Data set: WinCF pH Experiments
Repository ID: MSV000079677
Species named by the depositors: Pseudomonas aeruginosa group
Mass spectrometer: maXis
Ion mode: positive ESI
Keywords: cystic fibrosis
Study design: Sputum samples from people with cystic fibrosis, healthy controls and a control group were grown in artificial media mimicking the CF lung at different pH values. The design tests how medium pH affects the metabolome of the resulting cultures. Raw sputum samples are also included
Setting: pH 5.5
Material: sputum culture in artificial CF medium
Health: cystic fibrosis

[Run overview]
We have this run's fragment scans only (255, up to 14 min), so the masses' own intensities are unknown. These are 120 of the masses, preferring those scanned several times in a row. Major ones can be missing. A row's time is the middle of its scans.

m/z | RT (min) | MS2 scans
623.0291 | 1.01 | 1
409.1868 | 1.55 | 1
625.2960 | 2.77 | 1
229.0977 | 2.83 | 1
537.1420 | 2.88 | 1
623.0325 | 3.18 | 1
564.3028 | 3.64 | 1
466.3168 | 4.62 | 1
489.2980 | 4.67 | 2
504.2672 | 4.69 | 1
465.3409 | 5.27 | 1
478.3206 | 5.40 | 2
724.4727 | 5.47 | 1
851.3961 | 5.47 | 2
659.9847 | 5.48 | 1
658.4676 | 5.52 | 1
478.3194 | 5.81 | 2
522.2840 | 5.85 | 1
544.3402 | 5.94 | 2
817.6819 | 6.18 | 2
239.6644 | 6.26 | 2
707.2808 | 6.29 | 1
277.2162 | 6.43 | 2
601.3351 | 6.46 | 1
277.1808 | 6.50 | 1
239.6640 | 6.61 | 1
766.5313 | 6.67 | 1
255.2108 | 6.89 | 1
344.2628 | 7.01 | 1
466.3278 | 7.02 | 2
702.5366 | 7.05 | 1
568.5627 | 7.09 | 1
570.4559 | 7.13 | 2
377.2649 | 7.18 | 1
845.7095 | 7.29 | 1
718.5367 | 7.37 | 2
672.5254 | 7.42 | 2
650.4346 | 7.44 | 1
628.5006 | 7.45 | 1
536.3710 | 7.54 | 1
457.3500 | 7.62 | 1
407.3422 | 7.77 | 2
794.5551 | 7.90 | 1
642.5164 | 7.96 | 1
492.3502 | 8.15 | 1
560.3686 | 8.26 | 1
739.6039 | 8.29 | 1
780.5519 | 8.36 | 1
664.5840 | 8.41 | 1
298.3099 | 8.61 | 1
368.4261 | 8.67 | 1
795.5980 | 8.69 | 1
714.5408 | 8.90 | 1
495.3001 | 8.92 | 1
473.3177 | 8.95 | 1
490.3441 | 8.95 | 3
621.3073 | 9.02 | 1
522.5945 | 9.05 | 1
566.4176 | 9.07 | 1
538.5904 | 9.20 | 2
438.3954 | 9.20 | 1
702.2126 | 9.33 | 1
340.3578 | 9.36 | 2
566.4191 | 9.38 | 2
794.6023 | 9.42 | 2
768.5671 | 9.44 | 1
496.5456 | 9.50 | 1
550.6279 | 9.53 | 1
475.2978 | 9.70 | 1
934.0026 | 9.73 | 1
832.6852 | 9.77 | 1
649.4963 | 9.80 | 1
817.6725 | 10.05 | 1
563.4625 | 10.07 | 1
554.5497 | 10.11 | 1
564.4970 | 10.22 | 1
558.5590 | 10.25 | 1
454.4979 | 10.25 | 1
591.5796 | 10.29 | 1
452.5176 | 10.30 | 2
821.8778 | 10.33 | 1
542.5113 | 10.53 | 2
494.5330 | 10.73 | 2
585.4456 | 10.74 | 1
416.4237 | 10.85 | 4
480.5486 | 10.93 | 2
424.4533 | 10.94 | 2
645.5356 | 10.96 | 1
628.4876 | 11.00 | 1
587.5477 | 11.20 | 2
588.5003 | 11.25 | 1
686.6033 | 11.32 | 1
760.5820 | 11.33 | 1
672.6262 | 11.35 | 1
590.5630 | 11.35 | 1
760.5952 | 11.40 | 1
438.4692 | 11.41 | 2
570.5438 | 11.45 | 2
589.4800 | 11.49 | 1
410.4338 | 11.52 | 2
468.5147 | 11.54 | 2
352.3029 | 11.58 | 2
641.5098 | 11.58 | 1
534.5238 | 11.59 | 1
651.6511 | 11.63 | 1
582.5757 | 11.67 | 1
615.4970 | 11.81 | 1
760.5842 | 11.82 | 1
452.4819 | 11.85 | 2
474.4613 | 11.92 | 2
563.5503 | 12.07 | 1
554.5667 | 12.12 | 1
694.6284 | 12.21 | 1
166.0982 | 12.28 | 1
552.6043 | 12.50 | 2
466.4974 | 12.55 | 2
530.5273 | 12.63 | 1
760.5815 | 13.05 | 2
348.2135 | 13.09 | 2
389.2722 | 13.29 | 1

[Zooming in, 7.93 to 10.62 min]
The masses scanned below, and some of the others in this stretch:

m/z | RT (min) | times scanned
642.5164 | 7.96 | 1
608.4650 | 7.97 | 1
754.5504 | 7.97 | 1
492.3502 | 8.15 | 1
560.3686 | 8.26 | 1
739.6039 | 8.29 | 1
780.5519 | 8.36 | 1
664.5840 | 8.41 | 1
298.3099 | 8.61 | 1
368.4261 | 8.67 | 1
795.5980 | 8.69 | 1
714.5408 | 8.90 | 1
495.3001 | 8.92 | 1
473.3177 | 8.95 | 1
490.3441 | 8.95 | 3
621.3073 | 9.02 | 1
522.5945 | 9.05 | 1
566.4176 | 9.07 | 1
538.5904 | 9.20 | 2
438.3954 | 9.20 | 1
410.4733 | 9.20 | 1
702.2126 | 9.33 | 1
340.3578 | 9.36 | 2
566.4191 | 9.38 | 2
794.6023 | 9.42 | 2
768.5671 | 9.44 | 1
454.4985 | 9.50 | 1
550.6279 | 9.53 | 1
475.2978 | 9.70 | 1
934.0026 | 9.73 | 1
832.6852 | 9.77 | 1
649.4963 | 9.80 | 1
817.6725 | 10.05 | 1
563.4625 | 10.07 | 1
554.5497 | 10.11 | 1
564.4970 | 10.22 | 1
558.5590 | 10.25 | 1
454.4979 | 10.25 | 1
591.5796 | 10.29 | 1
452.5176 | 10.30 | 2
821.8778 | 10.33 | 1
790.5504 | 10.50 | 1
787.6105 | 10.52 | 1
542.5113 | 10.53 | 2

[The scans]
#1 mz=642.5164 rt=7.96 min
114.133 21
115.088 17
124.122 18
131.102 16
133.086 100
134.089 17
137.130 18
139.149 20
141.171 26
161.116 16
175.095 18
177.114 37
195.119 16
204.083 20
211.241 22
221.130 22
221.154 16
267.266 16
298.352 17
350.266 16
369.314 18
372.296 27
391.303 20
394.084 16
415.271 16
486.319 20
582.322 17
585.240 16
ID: Best ion formula, uncertain: C33H72NO10+. Some main peaks are unassigned, so the spectrum may be mixed.

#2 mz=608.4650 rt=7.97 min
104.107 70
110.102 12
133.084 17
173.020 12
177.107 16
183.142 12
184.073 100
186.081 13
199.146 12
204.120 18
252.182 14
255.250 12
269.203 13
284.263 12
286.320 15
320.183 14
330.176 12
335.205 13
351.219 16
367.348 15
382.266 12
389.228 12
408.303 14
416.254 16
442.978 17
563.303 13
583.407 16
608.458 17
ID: Lipid: LPC 24:0 (C32H66NO7P, [M+H]+).
Assigned peaks:
  104.107: C5H14NO+
  173.020: C3H10O6P+
  184.073: C5H15NO4P+
  608.458: C32H67NO7P+ (precursor)

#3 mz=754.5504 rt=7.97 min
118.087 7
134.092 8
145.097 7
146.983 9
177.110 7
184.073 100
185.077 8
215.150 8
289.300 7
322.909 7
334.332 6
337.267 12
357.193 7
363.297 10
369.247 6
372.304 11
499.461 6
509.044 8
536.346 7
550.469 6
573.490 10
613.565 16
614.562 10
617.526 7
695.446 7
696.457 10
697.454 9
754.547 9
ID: A weak lead: SM 36:6;O3, C41H73N2O7P, [M+NH4]+.
Assigned peaks:
  118.087: C5H12NO2+
  134.092: C4H12N3O2+
  145.097: C6H13N2O2+
  146.983: C4H4O4P+
  184.073: C5H15NO4P+
  357.193: C17H30N2O4P+
  613.565: C40H73N2O2+
  754.547: C41H77N3O7P+ (precursor)

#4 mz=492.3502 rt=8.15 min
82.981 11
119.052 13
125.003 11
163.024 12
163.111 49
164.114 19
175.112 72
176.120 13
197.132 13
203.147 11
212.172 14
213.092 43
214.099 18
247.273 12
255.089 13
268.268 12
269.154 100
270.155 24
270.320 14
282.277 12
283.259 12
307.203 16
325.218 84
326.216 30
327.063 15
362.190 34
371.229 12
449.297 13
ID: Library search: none. Formula candidates: C29H50NO3S+ 0.29.

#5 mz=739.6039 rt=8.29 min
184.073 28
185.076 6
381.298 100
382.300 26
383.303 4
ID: Composition C42H84NaO8+; not identified further.

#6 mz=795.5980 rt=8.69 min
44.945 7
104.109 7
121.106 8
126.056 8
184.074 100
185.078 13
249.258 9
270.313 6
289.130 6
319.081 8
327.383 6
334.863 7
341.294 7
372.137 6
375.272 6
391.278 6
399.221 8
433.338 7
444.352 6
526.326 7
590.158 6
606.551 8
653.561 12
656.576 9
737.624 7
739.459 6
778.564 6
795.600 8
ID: A weak lead: SM 40:5;O3, C45H83N2O7P, [M+H]+.
Assigned peaks:
  184.074: C5H15NO4P+
  249.258: C18H33+
  289.130: C12H22N2O4P+
  341.294: C23H37N2+
  526.326: C28H49NO6P+
  795.600: C45H84N2O7P+ (precursor)

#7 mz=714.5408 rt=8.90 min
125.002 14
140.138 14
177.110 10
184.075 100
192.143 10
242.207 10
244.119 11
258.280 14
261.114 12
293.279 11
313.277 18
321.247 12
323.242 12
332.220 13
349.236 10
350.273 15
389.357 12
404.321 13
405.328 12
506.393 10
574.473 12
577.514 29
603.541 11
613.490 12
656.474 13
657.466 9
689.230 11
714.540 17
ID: Composition C38H78NNaO7P+; not identified further. Class: Glycerophospholipids. This ion alone may not settle the call.
Assigned peaks:
  258.280: C16H36NO+
  313.277: C22H35N+•
  613.490: C34H71NaO5P+
  714.540: C38H78NNaO7P+ (precursor)

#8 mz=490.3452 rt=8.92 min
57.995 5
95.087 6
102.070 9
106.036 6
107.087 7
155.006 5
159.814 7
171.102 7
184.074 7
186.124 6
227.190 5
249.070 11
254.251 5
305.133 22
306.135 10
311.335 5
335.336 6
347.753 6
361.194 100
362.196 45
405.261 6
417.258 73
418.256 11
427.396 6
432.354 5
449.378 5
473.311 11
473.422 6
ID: Best ion formula, uncertain: C31H44N3O2+. A better scan would help confirm this.

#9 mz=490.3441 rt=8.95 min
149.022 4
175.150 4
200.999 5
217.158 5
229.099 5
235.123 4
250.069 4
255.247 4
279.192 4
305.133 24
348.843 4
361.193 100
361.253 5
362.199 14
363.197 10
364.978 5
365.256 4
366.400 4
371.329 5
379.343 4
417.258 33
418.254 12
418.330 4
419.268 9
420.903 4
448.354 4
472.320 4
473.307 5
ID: Best ion formula, uncertain: C29H49NO3P+.
Candidates for C29H45O3P [M+NH4]+, with the chance of each:
  24% CC(C)(C)c1ccc(OP(C)(=O)Oc2ccc(C(C)(C)C)cc2C(C)(C)C)c(C(C)(C)C)c1
  7% bis(2,4-ditert-butylphenyl) methyl phosphite, COP(Oc1ccc(C(C)(C)C)cc1C(C)(C)C)Oc1ccc(C(C)(C)C)cc1C(C)(C)C
  69% something else
Assigned peaks:
  229.099: C11H18O3P+
  361.193: C21H30O3P+
  419.268: C25H40O3P+ loss of C4H9N

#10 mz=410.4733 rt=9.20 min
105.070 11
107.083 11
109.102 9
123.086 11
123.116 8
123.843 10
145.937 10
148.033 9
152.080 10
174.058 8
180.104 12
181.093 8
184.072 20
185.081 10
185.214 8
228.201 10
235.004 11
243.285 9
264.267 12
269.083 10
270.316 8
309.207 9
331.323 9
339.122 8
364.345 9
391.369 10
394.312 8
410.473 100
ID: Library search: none. Formula: undetermined. By mass alone: 123.116 C9H15+, 109.102 C8H13+, 105.070 C8H9+.

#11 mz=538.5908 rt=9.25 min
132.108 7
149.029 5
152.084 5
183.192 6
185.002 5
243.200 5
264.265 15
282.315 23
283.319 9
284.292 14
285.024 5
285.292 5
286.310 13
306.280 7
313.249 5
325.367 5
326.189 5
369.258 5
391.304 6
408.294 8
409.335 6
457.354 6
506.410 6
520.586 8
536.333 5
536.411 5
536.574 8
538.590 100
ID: Best ion formula, uncertain: C36H76NO+.

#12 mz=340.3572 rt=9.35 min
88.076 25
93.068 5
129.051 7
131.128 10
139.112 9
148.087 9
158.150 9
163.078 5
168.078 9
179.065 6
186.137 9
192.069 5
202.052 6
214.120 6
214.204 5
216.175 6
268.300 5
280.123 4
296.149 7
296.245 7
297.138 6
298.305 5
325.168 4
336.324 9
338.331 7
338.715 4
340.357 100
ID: Best ion formula, uncertain: C22H46NO+.

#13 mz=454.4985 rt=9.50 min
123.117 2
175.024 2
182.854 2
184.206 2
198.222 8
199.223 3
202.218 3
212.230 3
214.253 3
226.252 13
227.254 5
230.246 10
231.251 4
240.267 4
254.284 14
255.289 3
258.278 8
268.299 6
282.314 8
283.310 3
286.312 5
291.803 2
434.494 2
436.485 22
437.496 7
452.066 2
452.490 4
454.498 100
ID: Ion C30H64NO+, likely [M+H]+ of C30H63NO; structure open. Class: Organonitrogen compounds.
Candidates for C30H63NO [M+H]+, with the chance of each:
  27% N-tetradecylhexadecan-1-amine oxide, CCCCCCCCCCCCCCCC[NH+]([O-])CCCCCCCCCCCCCC
  3% CCCCCCCCCCCCCCCCCC[NH+]([O-])CCCCCCCCCCCC (in silico)
  70% something else
Assigned peaks:
  123.117: C9H15+
  184.206: C12H26N+
  198.222: C13H28N+
  214.253: C14H32N+
  226.252: C15H32N+
  230.246: C14H32NO+
  240.267: C16H34N+
  254.284: C17H36N+
  258.278: C16H36NO+
  268.299: C18H38N+
  282.314: C19H40N+
  286.312: C18H40NO+
  436.485: C30H62N+ loss of H2O
  454.498: C30H64NO+ (precursor)

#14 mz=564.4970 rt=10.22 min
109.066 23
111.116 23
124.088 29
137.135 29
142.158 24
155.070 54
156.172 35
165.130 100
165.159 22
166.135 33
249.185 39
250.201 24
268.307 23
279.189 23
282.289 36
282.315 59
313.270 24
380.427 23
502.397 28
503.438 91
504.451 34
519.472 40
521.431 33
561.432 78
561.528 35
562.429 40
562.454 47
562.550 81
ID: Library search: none. Formula: undetermined. Neutral losses: CH3NO to 519.472. By mass alone: 142.158 C9H20N+, 111.116 C8H15+.

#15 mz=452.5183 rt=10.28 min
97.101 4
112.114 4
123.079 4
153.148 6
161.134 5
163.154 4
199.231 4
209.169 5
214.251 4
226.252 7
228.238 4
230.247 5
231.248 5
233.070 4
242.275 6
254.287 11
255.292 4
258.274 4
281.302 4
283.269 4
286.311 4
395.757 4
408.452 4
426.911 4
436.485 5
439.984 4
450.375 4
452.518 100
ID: Best ion formula, uncertain: C31H66N+. A better scan would help confirm this.

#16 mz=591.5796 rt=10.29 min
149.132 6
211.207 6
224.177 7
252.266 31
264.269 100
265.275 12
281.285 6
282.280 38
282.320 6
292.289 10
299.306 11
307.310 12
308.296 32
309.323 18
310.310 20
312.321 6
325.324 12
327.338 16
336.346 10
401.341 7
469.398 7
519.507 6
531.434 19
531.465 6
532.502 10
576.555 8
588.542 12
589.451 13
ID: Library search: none. Formula candidates: C38H75N2O2+ 0.24. By mass alone: 149.132 C11H17+.

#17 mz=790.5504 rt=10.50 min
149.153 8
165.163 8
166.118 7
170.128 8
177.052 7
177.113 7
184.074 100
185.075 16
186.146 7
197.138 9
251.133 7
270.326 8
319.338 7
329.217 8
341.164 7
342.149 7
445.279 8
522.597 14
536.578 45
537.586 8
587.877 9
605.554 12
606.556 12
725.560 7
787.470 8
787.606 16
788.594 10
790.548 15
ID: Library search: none. Formula: undetermined. By mass alone: 170.128 C8H16N3O+, 165.163 C12H21+.

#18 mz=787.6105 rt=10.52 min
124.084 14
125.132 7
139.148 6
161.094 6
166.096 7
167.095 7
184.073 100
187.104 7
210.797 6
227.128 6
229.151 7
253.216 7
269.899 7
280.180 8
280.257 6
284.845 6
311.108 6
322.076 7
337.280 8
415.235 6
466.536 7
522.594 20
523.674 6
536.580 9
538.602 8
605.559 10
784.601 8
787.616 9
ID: A weak lead: SM 42:6;O2, C47H85N2O6P, [M+H-H2O]+.
Assigned peaks:
  125.132: C9H17+
  139.148: C10H19+
  184.073: C5H15NO4P+
  253.216: C16H29O2+
  415.235: C20H36N2O5P+
  466.536: C32H68N+
  522.594: C36H76N+
  787.616: C47H84N2O5P+ (precursor)

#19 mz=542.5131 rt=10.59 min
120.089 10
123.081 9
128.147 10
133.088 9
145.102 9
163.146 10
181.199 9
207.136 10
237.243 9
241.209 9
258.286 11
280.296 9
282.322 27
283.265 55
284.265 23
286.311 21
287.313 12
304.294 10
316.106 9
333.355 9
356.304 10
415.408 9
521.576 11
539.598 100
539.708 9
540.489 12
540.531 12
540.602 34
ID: Best ion formula, uncertain: C33H68NO4+. Some main peaks are unassigned, so the spectrum may be mixed.

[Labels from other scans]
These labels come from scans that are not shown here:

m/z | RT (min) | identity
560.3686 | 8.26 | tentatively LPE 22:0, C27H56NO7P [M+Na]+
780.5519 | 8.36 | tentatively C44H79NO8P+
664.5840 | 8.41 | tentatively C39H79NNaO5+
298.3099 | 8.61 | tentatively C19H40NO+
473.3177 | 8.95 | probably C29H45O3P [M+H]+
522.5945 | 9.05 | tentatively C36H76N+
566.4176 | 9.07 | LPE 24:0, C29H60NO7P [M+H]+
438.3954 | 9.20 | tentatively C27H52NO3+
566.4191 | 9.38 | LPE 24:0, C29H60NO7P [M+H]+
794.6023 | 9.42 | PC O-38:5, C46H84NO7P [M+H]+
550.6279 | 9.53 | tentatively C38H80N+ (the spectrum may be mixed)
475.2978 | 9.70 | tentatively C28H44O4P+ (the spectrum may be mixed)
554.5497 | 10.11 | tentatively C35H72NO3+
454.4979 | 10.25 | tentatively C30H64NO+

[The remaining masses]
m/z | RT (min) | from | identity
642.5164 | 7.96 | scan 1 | tentatively C33H72NO10+ (the spectrum may be mixed)
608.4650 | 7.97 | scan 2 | LPC 24:0, C32H66NO7P [M+H]+
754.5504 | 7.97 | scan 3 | tentatively SM 36:6;O3, C41H73N2O7P [M+NH4]+
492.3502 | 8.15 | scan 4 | unknown
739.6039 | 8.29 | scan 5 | C42H84NaO8+
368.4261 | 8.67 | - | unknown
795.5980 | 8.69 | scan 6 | tentatively SM 40:5;O3, C45H83N2O7P [M+H]+
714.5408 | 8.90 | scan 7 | probably C38H78NNaO7P+
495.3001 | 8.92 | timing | probably [M+Na]+ of the molecule that gives 473.3177 (C29H45O3P)
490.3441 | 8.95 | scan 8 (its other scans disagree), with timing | tentatively C31H44N3O2+, though it may just be [M+NH4]+ of the molecule that gives 473.3177 (C29H45O3P)
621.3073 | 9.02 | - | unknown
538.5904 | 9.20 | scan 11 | tentatively C36H76NO+
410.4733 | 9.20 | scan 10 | unknown
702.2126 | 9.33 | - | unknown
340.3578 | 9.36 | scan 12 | tentatively C22H46NO+
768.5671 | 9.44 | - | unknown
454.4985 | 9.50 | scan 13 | probably C30H63NO [M+H]+
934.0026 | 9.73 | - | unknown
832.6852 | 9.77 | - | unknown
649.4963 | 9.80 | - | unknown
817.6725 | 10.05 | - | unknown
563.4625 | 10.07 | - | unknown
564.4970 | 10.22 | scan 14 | unknown
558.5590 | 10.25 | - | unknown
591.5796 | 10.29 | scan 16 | unknown
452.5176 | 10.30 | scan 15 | tentatively C31H66N+
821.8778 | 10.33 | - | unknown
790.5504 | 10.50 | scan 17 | unknown
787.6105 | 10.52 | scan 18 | tentatively SM 42:6;O2, C47H85N2O6P [M+H-H2O]+
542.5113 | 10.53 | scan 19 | tentatively C33H68NO4+ (the spectrum may be mixed)

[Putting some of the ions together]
- At 8.95 min, 2 masses probably come from one molecule, C29H45O3P: 473.3177 [M+H]+ and 495.3001 [M+Na]+.